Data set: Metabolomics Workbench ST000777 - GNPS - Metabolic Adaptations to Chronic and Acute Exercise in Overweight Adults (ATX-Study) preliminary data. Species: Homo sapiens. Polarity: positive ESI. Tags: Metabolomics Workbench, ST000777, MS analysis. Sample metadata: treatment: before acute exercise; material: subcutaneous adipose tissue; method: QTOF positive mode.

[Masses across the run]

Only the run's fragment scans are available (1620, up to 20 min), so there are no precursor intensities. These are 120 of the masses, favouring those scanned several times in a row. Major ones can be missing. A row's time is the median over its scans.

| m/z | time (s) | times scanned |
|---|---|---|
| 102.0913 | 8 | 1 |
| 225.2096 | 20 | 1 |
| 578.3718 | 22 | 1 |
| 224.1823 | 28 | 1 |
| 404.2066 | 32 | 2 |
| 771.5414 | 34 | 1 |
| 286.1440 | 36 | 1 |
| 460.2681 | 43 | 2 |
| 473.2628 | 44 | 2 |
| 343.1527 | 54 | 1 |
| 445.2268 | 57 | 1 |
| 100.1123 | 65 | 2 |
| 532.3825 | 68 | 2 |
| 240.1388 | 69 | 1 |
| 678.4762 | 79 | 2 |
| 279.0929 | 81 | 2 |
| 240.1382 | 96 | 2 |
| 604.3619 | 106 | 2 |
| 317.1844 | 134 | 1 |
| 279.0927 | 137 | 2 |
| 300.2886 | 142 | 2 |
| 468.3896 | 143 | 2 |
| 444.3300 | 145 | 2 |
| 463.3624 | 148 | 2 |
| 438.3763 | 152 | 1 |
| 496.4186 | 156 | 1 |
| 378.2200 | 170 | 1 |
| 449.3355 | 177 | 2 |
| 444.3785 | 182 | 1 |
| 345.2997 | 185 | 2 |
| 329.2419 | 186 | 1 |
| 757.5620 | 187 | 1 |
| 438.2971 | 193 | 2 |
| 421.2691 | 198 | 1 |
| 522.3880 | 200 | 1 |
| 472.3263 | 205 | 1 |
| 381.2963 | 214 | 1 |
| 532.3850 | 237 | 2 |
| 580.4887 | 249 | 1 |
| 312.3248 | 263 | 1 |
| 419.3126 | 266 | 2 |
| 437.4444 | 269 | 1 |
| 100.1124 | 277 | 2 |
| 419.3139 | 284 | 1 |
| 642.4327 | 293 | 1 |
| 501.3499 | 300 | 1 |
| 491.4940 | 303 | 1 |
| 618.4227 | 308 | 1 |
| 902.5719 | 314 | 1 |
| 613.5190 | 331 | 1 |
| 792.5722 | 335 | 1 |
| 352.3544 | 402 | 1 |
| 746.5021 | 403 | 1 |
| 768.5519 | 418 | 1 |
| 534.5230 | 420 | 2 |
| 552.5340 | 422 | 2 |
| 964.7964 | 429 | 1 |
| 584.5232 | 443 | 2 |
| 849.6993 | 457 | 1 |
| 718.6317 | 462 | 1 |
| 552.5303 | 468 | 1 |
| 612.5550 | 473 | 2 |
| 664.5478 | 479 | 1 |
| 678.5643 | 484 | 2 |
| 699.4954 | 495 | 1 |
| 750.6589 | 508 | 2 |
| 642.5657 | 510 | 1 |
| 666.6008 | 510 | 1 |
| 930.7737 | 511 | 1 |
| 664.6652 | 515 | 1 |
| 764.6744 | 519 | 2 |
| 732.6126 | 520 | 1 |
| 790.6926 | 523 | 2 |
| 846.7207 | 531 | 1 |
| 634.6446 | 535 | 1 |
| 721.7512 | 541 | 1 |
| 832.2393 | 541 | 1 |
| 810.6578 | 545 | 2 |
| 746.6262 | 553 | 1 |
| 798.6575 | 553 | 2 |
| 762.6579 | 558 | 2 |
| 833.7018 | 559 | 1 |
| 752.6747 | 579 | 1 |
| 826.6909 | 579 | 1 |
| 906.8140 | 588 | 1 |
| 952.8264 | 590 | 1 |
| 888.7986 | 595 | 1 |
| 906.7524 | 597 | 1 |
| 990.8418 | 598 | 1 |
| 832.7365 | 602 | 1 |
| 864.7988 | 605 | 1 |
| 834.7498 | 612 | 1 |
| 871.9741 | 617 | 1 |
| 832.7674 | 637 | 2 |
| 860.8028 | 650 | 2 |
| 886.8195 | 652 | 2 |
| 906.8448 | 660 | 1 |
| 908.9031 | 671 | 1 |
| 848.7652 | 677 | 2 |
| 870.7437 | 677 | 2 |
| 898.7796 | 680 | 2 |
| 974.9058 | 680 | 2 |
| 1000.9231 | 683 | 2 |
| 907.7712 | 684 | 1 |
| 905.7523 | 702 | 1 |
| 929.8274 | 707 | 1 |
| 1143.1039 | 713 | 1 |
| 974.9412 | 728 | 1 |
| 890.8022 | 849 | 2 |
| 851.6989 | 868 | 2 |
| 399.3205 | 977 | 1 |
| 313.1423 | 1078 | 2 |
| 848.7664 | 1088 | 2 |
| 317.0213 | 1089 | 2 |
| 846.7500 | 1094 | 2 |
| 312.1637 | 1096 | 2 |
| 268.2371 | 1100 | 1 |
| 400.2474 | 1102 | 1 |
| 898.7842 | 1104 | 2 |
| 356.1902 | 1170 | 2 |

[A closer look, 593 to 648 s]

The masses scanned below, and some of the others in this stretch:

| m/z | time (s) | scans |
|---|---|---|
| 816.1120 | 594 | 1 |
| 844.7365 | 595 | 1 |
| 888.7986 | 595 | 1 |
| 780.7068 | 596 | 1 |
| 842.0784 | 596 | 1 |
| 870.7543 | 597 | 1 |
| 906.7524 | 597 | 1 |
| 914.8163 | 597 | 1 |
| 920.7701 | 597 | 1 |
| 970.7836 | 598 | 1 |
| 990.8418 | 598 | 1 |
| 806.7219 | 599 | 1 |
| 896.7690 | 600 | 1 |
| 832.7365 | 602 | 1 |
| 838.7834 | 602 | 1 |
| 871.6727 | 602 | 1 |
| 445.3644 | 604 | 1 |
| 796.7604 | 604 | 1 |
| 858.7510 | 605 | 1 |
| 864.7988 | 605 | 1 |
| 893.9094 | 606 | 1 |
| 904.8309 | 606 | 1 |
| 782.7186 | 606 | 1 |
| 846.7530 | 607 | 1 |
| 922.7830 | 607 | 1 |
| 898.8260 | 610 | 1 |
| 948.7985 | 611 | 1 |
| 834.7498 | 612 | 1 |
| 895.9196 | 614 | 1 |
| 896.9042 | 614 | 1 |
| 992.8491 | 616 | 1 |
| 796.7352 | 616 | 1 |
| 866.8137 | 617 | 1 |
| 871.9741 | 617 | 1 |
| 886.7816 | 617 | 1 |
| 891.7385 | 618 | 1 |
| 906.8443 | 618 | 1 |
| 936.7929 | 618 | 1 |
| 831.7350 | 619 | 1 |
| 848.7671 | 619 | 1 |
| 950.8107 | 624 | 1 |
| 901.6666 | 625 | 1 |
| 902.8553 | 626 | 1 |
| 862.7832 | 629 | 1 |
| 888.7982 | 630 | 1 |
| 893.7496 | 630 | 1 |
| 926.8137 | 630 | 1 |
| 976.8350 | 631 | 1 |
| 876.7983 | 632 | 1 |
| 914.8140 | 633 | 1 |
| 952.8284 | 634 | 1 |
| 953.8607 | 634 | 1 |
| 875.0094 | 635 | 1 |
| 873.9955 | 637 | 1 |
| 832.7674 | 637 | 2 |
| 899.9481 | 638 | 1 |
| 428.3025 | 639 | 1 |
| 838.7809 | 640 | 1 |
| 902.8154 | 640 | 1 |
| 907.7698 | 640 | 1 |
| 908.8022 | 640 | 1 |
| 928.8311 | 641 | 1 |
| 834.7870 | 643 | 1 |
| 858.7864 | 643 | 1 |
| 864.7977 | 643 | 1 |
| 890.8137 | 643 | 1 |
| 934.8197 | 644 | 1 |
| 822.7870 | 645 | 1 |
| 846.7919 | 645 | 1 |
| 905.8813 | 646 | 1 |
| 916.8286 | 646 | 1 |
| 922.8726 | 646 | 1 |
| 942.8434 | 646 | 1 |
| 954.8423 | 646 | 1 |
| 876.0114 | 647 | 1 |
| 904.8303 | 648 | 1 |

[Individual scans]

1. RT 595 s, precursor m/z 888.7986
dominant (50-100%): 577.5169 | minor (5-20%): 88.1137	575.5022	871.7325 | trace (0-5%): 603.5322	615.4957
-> Ion C56H106NO6+, likely [M+NH4]+ of C56H102O6; structure open. Estimated probability 0.91.
Peaks: 575.5022 C37H67O4+ | 577.5169 C37H69O4+

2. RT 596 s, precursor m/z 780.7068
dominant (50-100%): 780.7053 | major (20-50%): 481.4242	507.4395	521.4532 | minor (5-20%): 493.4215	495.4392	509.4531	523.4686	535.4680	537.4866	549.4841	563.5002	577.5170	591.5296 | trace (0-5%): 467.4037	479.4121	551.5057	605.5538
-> Lipid: TG 45:1 (C48H90O6, [M+NH4]+).
Peaks: 479.4121 C30H55O4+ | 481.4242 C30H57O4+ | 495.4392 C31H59O4+ | 507.4395 C32H59O4+ | 509.4531 C32H61O4+ | 521.4532 C33H61O4+ | 537.4866 C34H65O4+ | 551.5057 C35H67O4+ | 563.5002 C36H67O4+ | 577.5170 C37H69O4+ | 605.5538 C39H73O4+ | 780.7053 precursor

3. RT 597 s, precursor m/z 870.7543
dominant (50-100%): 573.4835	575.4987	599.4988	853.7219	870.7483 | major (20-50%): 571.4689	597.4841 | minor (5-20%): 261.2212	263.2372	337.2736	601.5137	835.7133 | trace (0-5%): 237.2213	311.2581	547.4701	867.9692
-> [M+NH4]+ of TG 52:5, C55H96O6 (rule-based lipid annotation).
Peaks: 261.2212 C18H29O+ | 263.2372 C18H31O+ | 311.2581 C19H35O3+ | 337.2736 C21H37O3+ | 571.4689 C37H63O4+ | 597.4841 C39H65O4+ | 835.7133 C55H95O5+ | 870.7483 precursor

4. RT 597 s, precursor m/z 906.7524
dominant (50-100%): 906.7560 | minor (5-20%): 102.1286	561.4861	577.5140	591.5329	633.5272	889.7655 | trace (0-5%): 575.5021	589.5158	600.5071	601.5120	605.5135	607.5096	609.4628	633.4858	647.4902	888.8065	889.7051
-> Ion formula probably C58H100NO6+. Estimated probability 0.84.
Peaks: 561.4861 C36H65O4+ | 575.5021 C37H67O4+ | 589.5158 C38H69O4+ | 591.5329 C38H71O4+ | 605.5135 C38H69O5+ | 607.5096 C41H67O3+ | 633.4858 C42H65O4+ | 633.5272 C43H69O3+ | 647.4902 C42H65NO4+• | 906.7560 precursor

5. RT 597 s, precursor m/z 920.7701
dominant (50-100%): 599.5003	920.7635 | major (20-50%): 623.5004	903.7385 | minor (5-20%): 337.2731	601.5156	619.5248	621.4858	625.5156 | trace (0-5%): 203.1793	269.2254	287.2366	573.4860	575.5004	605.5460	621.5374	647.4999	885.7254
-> Level 3: TG 56:8 | C59H98O6 | [M+NH4]+. Only the total of carbons and double bonds is known.
Peaks: 269.2254 C20H29+ | 287.2366 C20H31O+ | 337.2731 C21H37O3+ | 573.4860 C37H65O4+ | 575.5004 C37H67O4+ | 599.5003 C39H67O4+ | 601.5156 C39H69O4+ | 621.4858 C41H65O4+ | 623.5004 C41H67O4+ | 625.5156 C41H69O4+ | 647.4999 C43H67O4+ | 903.7385 C59H99O6+ | 920.7635 precursor

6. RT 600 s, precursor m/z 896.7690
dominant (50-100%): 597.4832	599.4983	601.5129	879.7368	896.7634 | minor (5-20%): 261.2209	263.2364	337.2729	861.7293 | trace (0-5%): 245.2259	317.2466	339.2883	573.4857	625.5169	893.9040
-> Ion formula C57H102NO6+; adduct and structure open.

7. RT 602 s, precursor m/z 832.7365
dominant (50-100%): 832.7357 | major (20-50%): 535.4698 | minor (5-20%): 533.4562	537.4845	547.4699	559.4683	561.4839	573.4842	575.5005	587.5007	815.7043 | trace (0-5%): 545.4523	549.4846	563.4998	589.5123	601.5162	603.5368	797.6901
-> Ion formula C52H98NO6+; adduct and structure open. Estimated probability 1.00.
Peaks: 533.4562 C34H61O4+ | 535.4698 C34H63O4+ | 537.4845 C34H65O4+ | 547.4699 C35H63O4+ | 549.4846 C35H65O4+ | 563.4998 C36H67O4+ | 573.4842 C37H65O4+ | 575.5005 C37H67O4+ | 587.5007 C38H67O4+ | 601.5162 C39H69O4+ | 603.5368 C39H71O4+ | 832.7357 precursor

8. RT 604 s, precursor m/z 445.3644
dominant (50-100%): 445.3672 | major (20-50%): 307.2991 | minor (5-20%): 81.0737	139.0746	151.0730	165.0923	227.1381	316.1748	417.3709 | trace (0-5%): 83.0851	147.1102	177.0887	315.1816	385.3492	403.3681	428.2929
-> Ion formula probably C29H49O3+. The call may need more than this one scan. Estimated probability 0.64.
Peaks: 83.0851 C6H11+ | 139.0746 C8H11O2+ | 307.2991 C21H39O+ | 385.3492 C27H45O+ | 417.3709 C28H49O2+ | 445.3672 precursor

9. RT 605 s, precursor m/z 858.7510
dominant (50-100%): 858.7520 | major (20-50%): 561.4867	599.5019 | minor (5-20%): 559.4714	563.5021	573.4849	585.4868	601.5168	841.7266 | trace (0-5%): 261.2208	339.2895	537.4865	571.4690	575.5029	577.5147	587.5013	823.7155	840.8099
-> Level 3: TG 51:4 | C54H96O6 | [M+NH4]+.
Peaks: 261.2208 C18H29O+ | 559.4714 C36H63O4+ | 561.4867 C36H65O4+ | 563.5021 C36H67O4+ | 571.4690 C37H63O4+ | 573.4849 C37H65O4+ | 575.5029 C37H67O4+ | 585.4868 C38H65O4+ | 587.5013 C38H67O4+ | 599.5019 C39H67O4+ | 601.5168 C39H69O4+ | 823.7155 C54H95O5+ | 841.7266 C54H97O6+ | 858.7520 precursor

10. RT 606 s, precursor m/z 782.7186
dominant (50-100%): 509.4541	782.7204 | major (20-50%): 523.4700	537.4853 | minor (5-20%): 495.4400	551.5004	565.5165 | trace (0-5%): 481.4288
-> Lipid: TG 45:0 (C48H92O6, [M+NH4]+). Sum composition; the individual chains are not resolved.
Peaks: 495.4400 C31H59O4+ | 509.4541 C32H61O4+ | 523.4700 C33H63O4+ | 537.4853 C34H65O4+ | 551.5004 C35H67O4+ | 565.5165 C36H69O4+ | 782.7204 precursor

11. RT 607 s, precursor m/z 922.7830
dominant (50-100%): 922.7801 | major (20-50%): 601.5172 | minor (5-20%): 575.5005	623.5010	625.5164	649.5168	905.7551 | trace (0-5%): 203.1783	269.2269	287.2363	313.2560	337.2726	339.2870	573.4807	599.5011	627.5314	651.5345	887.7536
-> triacylglycerol; TG 56:7; C59H100O6; [M+NH4]+.
Peaks: 287.2363 C20H31O+ | 337.2726 C21H37O3+ | 575.5005 C37H67O4+ | 599.5011 C39H67O4+ | 601.5172 C39H69O4+ | 623.5010 C41H67O4+ | 625.5164 C41H69O4+ | 627.5314 C41H71O4+ | 649.5168 C43H69O4+ | 887.7536 C59H99O5+ | 905.7551 C59H101O6+ | 922.7801 precursor

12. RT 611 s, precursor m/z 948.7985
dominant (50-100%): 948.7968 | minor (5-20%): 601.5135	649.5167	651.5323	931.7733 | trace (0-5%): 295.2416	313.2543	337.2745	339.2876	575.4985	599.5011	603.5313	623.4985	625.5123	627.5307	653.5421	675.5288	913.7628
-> triacylglycerol; TG 58:8; C61H102O6; [M+NH4]+. Sum composition; the individual chains are not resolved.
Peaks: 295.2416 C22H31+ | 313.2543 C22H33O+ | 337.2745 C21H37O3+ | 339.2876 C21H39O3+ | 599.5011 C39H67O4+ | 603.5313 C39H71O4+ | 627.5307 C41H71O4+ | 649.5167 C43H69O4+ | 651.5323 C43H71O4+ | 653.5421 C42H71NO4+• | 913.7628 C61H101O5+ | 931.7733 C61H103O6+ | 948.7968 precursor

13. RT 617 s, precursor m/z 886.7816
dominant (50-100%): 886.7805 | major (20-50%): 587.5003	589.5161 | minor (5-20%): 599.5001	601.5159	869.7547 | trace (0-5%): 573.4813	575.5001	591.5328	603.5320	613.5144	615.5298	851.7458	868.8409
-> Lipid: TG 53:4 (C56H100O6, [M+NH4]+). Only the total of carbons and double bonds is known.
Peaks: 587.5003 C38H67O4+ | 589.5161 C38H69O4+ | 591.5328 C38H71O4+ | 599.5001 C39H67O4+ | 601.5159 C39H69O4+ | 603.5320 C39H71O4+ | 851.7458 C56H99O5+ | 869.7547 C56H101O6+ | 886.7805 precursor

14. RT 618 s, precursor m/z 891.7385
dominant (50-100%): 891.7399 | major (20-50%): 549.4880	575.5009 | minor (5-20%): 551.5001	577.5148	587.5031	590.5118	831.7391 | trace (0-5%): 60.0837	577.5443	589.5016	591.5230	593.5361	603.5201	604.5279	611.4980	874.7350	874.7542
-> Comes out with scan 13, and the two masses fit one molecule, C56H100O6, as [M+NH4]+ there and [M+Na]+ here. The ion is then C56H100NaO6+.
Peaks: 577.5148 C35H70NaO4+ | 611.4980 C38H68NaO4+ | 874.7350 C56H99NaO5+• | 891.7399 precursor

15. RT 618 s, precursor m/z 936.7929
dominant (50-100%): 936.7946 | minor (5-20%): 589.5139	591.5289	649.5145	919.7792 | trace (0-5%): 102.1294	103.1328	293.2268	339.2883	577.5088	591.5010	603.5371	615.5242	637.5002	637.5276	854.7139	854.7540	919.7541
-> Ion formula C60H106NO6+; adduct and structure open. This scan alone may not settle the call.

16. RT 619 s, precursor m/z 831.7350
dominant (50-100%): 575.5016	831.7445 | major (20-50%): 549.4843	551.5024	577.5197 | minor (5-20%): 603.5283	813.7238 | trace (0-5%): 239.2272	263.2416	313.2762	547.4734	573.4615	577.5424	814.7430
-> Ion C53H99O6+, likely [M+H]+ of C53H98O6; structure open. Estimated probability 0.97.
Peaks: 547.4734 C35H63O4+ | 549.4843 C35H65O4+ | 551.5024 C35H67O4+ | 575.5016 C37H67O4+ | 577.5197 C37H69O4+ | 831.7445 precursor

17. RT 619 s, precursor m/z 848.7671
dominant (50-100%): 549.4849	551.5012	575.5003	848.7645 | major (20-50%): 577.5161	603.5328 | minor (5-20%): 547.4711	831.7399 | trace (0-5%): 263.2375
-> Appears at about the same time as scan 16, and the two masses fit one molecule, C53H98O6, as [M+H]+ there and [M+NH4]+ here. Lipid: TG 50:2 (C53H98O6, [M+NH4]+). Only the total of carbons and double bonds is known.
Peaks: 547.4711 C35H63O4+ | 549.4849 C35H65O4+ | 551.5012 C35H67O4+ | 575.5003 C37H67O4+ | 577.5161 C37H69O4+ | 603.5328 C39H71O4+ | 831.7399 C53H99O6+ | 848.7645 precursor

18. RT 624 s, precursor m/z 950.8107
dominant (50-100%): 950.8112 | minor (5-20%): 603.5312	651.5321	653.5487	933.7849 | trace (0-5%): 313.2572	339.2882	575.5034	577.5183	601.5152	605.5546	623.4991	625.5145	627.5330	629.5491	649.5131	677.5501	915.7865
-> Lipid: TG 58:7 (C61H104O6, [M+NH4]+). Sum composition; the individual chains are not resolved.
Peaks: 339.2882 C21H39O3+ | 575.5034 C37H67O4+ | 577.5183 C37H69O4+ | 601.5152 C39H69O4+ | 603.5312 C39H71O4+ | 627.5330 C41H71O4+ | 629.5491 C41H73O4+ | 651.5321 C43H71O4+ | 653.5487 C43H73O4+ | 677.5501 C45H73O4+ | 933.7849 C61H105O6+ | 950.8112 precursor

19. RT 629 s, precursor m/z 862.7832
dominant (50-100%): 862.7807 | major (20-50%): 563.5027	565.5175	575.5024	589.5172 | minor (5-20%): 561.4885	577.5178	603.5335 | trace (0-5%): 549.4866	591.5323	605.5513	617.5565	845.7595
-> Level 3: TG 51:2 | C54H100O6 | [M+NH4]+.
Peaks: 549.4866 C35H65O4+ | 561.4885 C36H65O4+ | 563.5027 C36H67O4+ | 565.5175 C36H69O4+ | 575.5024 C37H67O4+ | 577.5178 C37H69O4+ | 589.5172 C38H69O4+ | 591.5323 C38H71O4+ | 603.5335 C39H71O4+ | 845.7595 C54H101O6+ | 862.7807 precursor

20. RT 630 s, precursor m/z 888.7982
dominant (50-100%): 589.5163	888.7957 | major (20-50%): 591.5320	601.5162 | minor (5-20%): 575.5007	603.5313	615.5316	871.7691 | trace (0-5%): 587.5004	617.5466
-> Level 3: TG 53:3 | C56H102O6 | [M+NH4]+.
Peaks: 575.5007 C37H67O4+ | 587.5004 C38H67O4+ | 589.5163 C38H69O4+ | 591.5320 C38H71O4+ | 601.5162 C39H69O4+ | 603.5313 C39H71O4+ | 615.5316 C40H71O4+ | 617.5466 C40H73O4+ | 888.7957 precursor

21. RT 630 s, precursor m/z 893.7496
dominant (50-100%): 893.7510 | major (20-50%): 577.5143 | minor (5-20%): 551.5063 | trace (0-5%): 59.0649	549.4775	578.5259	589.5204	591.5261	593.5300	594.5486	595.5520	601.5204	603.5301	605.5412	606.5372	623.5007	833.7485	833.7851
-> Elutes with scan 20, and together they fit one molecule, C56H102O6, as [M+NH4]+ there and [M+Na]+ here. So this ion is probably C56H102NaO6+.
Peaks: 551.5063 C35H67O4+ | 577.5143 C35H70NaO4+ | 603.5301 C37H72NaO4+ | 623.5007 C39H68NaO4+ | 893.7510 precursor

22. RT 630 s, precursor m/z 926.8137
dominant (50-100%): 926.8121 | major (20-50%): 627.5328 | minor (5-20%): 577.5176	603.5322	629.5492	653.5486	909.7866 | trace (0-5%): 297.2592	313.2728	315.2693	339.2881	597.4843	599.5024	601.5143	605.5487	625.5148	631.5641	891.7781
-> [M+NH4]+ of TG 56:5, C59H104O6 (rule-based lipid annotation).
Peaks: 297.2592 C22H33+ | 315.2693 C22H35O+ | 339.2881 C21H39O3+ | 577.5176 C37H69O4+ | 597.4843 C39H65O4+ | 599.5024 C39H67O4+ | 603.5322 C39H71O4+ | 605.5487 C39H73O4+ | 627.5328 C41H71O4+ | 629.5492 C41H73O4+ | 631.5641 C41H75O4+ | 653.5486 C43H73O4+ | 891.7781 C59H103O5+ | 909.7866 C59H105O6+ | 926.8121 precursor

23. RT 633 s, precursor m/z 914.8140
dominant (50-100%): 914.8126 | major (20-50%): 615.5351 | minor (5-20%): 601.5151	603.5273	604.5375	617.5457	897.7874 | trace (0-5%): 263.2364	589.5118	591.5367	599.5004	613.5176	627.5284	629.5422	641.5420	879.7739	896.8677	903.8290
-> Lipid: TG 55:4 (C58H104O6, [M+NH4]+). Sum composition; the individual chains are not resolved.
Peaks: 263.2364 C18H31O+ | 591.5367 C38H71O4+ | 599.5004 C39H67O4+ | 601.5151 C39H69O4+ | 613.5176 C40H69O4+ | 615.5351 C40H71O4+ | 641.5420 C41H71NO4+• | 897.7874 C58H105O6+ | 914.8126 precursor

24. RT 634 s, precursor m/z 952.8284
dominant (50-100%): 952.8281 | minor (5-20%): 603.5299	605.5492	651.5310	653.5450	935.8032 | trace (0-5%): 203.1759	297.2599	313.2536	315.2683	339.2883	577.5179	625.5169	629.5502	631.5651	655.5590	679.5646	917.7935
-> triacylglycerol; TG 58:6; C61H106O6; [M+NH4]+.
Peaks: 313.2536 C22H33O+ | 315.2683 C22H35O+ | 339.2883 C21H39O3+ | 577.5179 C37H69O4+ | 605.5492 C39H73O4+ | 625.5169 C41H69O4+ | 629.5502 C41H73O4+ | 631.5651 C41H75O4+ | 651.5310 C43H71O4+ | 679.5646 C45H75O4+ | 917.7935 C61H105O5+ | 935.8032 C61H107O6+ | 952.8281 precursor

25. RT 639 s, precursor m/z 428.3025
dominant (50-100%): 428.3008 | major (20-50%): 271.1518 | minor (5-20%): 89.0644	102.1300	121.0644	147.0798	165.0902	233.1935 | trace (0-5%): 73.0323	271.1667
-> Ion formula probably C20H46NO6S+. The call may need more than this one scan.

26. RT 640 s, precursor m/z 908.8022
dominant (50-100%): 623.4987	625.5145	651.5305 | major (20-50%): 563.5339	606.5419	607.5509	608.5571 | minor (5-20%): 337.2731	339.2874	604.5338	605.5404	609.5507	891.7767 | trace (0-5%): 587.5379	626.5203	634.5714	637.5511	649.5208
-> Ion formula probably C57H107NNaO5+. Another ion of the same compound would help confirm this. Estimated probability 0.71.
Peaks: 563.5339 C35H72NaO3+ | 604.5338 C38H70NO4+ | 605.5404 C38H71NO4+• | 608.5571 C36H75NNaO4+ | 623.4987 C39H68NaO4+ | 625.5145 C39H70NaO4+ | 634.5714 C38H77NNaO4+ | 637.5511 C41H74NaO3+ | 651.5305 C41H72NaO4+ | 891.7767 C57H104NaO5+

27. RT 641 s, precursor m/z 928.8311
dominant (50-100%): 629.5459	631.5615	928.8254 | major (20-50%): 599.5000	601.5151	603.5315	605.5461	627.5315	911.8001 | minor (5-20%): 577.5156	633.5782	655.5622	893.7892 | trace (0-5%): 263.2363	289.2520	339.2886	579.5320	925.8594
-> Lipid: TG 56:4 (C59H106O6, [M+NH4]+).
Peaks: 577.5156 C37H69O4+ | 579.5320 C37H71O4+ | 599.5000 C39H67O4+ | 601.5151 C39H69O4+ | 603.5315 C39H71O4+ | 627.5315 C41H71O4+ | 633.5782 C41H77O4+ | 655.5622 C43H75O4+ | 928.8254 precursor

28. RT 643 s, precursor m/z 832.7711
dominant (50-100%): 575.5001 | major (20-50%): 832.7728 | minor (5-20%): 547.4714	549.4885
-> Ion C53H102NO5+, likely [M+NH4]+ of C53H98O5; structure open. Estimated probability 0.87.
Peaks: 547.4714 C35H63O4+ | 549.4885 C35H65O4+ | 575.5001 C37H67O4+ | 832.7728 precursor

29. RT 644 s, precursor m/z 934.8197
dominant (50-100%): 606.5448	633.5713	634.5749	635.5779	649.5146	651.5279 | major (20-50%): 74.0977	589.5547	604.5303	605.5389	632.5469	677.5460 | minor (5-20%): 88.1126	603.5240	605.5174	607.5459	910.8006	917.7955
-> Ion formula probably C61H108NO5+. Estimated probability 0.76. Likely class: Glycerolipids.
Peaks: 589.5547 C39H73O3+ | 603.5240 C38H69NO4+• | 604.5303 C38H70NO4+ | 605.5389 C38H71NO4+• | 606.5448 C38H72NO4+ | 633.5713 C40H75NO4+• | 634.5749 C40H76NO4+ | 635.5779 C44H75O2+ | 677.5460 C45H73O4+ | 917.7955 C61H105O5+

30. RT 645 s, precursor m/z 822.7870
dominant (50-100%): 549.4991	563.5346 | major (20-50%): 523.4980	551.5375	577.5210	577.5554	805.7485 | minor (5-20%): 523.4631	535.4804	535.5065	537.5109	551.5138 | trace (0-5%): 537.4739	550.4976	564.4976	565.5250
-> Ion formula C52H104NO5+; adduct and structure open.

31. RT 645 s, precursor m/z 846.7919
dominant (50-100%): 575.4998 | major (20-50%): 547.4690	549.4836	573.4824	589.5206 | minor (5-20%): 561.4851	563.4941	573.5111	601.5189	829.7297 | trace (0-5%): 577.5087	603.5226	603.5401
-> Ion formula probably C54H104NO5+.
Peaks: 547.4690 C35H63O4+ | 561.4851 C36H65O4+ | 563.4941 C35H65NO4+• | 575.4998 C37H67O4+ | 589.5206 C38H69O4+

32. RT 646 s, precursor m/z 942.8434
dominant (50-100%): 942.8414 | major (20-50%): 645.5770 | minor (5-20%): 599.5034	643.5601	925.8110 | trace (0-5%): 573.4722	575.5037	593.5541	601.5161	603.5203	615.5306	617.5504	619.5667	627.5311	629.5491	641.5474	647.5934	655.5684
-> Ion formula C60H112NO6+; adduct and structure open.

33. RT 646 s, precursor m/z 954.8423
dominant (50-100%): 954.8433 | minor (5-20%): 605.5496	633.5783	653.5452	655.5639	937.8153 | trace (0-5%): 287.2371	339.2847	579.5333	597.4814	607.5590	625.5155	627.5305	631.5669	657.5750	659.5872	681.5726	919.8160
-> Ion formula C61H112NO6+; adduct and structure open. Estimated probability 1.00.
Peaks: 287.2371 C20H31O+ | 579.5333 C37H71O4+ | 605.5496 C39H73O4+ | 625.5155 C41H69O4+ | 631.5669 C41H75O4+ | 633.5783 C41H77O4+ | 655.5639 C43H75O4+ | 681.5726 C44H75NO4+• | 919.8160 C61H107O5+ | 954.8433 precursor

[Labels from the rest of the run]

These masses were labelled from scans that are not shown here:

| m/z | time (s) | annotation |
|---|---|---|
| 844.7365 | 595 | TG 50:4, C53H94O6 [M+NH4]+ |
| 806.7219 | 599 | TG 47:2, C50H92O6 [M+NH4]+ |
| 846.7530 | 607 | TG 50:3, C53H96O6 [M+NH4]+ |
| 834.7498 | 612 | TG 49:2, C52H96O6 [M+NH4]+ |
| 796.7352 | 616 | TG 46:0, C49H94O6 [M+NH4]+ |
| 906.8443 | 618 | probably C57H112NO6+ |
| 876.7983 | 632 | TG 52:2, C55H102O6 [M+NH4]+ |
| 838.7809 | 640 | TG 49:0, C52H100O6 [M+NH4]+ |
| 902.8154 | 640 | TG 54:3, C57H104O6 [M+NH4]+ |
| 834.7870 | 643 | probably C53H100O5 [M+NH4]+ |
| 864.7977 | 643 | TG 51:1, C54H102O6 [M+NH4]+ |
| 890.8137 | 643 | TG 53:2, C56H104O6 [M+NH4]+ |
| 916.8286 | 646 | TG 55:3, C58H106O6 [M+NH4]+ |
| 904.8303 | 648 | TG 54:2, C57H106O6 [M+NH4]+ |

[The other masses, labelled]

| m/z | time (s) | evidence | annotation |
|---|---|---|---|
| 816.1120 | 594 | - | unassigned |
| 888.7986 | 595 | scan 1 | probably C56H102O6 [M+NH4]+ |
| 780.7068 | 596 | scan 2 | TG 45:1, C48H90O6 [M+NH4]+ |
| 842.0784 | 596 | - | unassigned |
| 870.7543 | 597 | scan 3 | TG 52:5, C55H96O6 [M+NH4]+ |
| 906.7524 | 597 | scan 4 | tentatively C58H100NO6+ |
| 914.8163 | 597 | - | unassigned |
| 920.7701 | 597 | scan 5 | TG 56:8, C59H98O6 [M+NH4]+ |
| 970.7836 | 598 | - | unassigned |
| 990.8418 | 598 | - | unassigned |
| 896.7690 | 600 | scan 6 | probably C57H102NO6+ |
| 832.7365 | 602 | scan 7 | C52H98NO6+ |
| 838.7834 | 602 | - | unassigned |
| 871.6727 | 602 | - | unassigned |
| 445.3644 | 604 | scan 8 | tentatively C29H49O3+ |
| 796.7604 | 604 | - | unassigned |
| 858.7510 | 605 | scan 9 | TG 51:4, C54H96O6 [M+NH4]+ |
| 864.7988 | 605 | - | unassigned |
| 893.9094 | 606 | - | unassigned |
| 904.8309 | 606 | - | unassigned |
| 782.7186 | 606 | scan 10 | TG 45:0, C48H92O6 [M+NH4]+ |
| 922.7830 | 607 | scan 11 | TG 56:7, C59H100O6 [M+NH4]+ |
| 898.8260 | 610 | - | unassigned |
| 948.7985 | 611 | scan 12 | TG 58:8, C61H102O6 [M+NH4]+ |
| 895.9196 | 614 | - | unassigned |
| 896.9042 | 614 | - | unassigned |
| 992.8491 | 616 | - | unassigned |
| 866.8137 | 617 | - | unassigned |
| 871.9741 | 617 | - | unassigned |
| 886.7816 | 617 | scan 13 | TG 53:4, C56H100O6 [M+NH4]+ |
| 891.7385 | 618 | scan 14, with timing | probably [M+Na]+ of the molecule that gives 886.7816 (TG 53:4) |
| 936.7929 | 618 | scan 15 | probably C60H106NO6+ |
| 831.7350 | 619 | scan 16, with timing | probably [M+H]+ of the molecule that gives 848.7671 (TG 50:2) |
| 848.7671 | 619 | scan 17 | TG 50:2, C53H98O6 [M+NH4]+ |
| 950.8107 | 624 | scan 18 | TG 58:7, C61H104O6 [M+NH4]+ |
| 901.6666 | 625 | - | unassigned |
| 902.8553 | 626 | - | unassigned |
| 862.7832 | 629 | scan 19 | TG 51:2, C54H100O6 [M+NH4]+ |
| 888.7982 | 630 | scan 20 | TG 53:3, C56H102O6 [M+NH4]+ |
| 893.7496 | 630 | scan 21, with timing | probably [M+Na]+ of the molecule that gives 888.7982 (TG 53:3) |
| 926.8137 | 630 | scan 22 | TG 56:5, C59H104O6 [M+NH4]+ |
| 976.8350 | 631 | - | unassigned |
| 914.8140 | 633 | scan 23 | TG 55:4, C58H104O6 [M+NH4]+ |
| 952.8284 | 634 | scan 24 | TG 58:6, C61H106O6 [M+NH4]+ |
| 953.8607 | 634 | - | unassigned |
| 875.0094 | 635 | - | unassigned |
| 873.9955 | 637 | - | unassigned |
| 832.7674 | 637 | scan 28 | probably C53H98O5 [M+NH4]+ |
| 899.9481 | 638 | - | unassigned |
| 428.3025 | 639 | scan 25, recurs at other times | tentatively C20H46NO6S+ (perhaps background, or a peak's tail) |
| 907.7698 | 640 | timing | probably [M+Na]+ of the molecule that gives 902.8154 (TG 54:3) |
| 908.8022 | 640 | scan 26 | tentatively C57H107NNaO5+ |
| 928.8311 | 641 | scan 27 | TG 56:4, C59H106O6 [M+NH4]+ |
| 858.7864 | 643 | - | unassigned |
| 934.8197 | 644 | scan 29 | tentatively C61H108NO5+ |
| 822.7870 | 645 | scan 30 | probably C52H104NO5+ |
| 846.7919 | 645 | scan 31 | tentatively C54H104NO5+ |
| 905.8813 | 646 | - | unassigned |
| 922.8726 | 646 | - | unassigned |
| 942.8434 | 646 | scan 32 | probably C60H112NO6+ |
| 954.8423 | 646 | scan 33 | C61H112NO6+ |
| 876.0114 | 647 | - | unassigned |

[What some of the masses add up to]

- At 617 s, 2 masses probably come from one molecule, TG 53:4 (C56H100O6): 886.7816 [M+NH4]+ and 891.7385 [M+Na]+.
- At 619 s, 2 masses probably come from one molecule, TG 50:2 (C53H98O6): 848.7671 [M+NH4]+ and 831.7350 [M+H]+.
- At 630 s, 2 masses probably come from one molecule, TG 53:3 (C56H102O6): 888.7982 [M+NH4]+ and 893.7496 [M+Na]+.
- At 640 s, 2 masses probably come from one molecule, TG 54:3 (C57H104O6): 902.8154 [M+NH4]+ and 907.7698 [M+Na]+.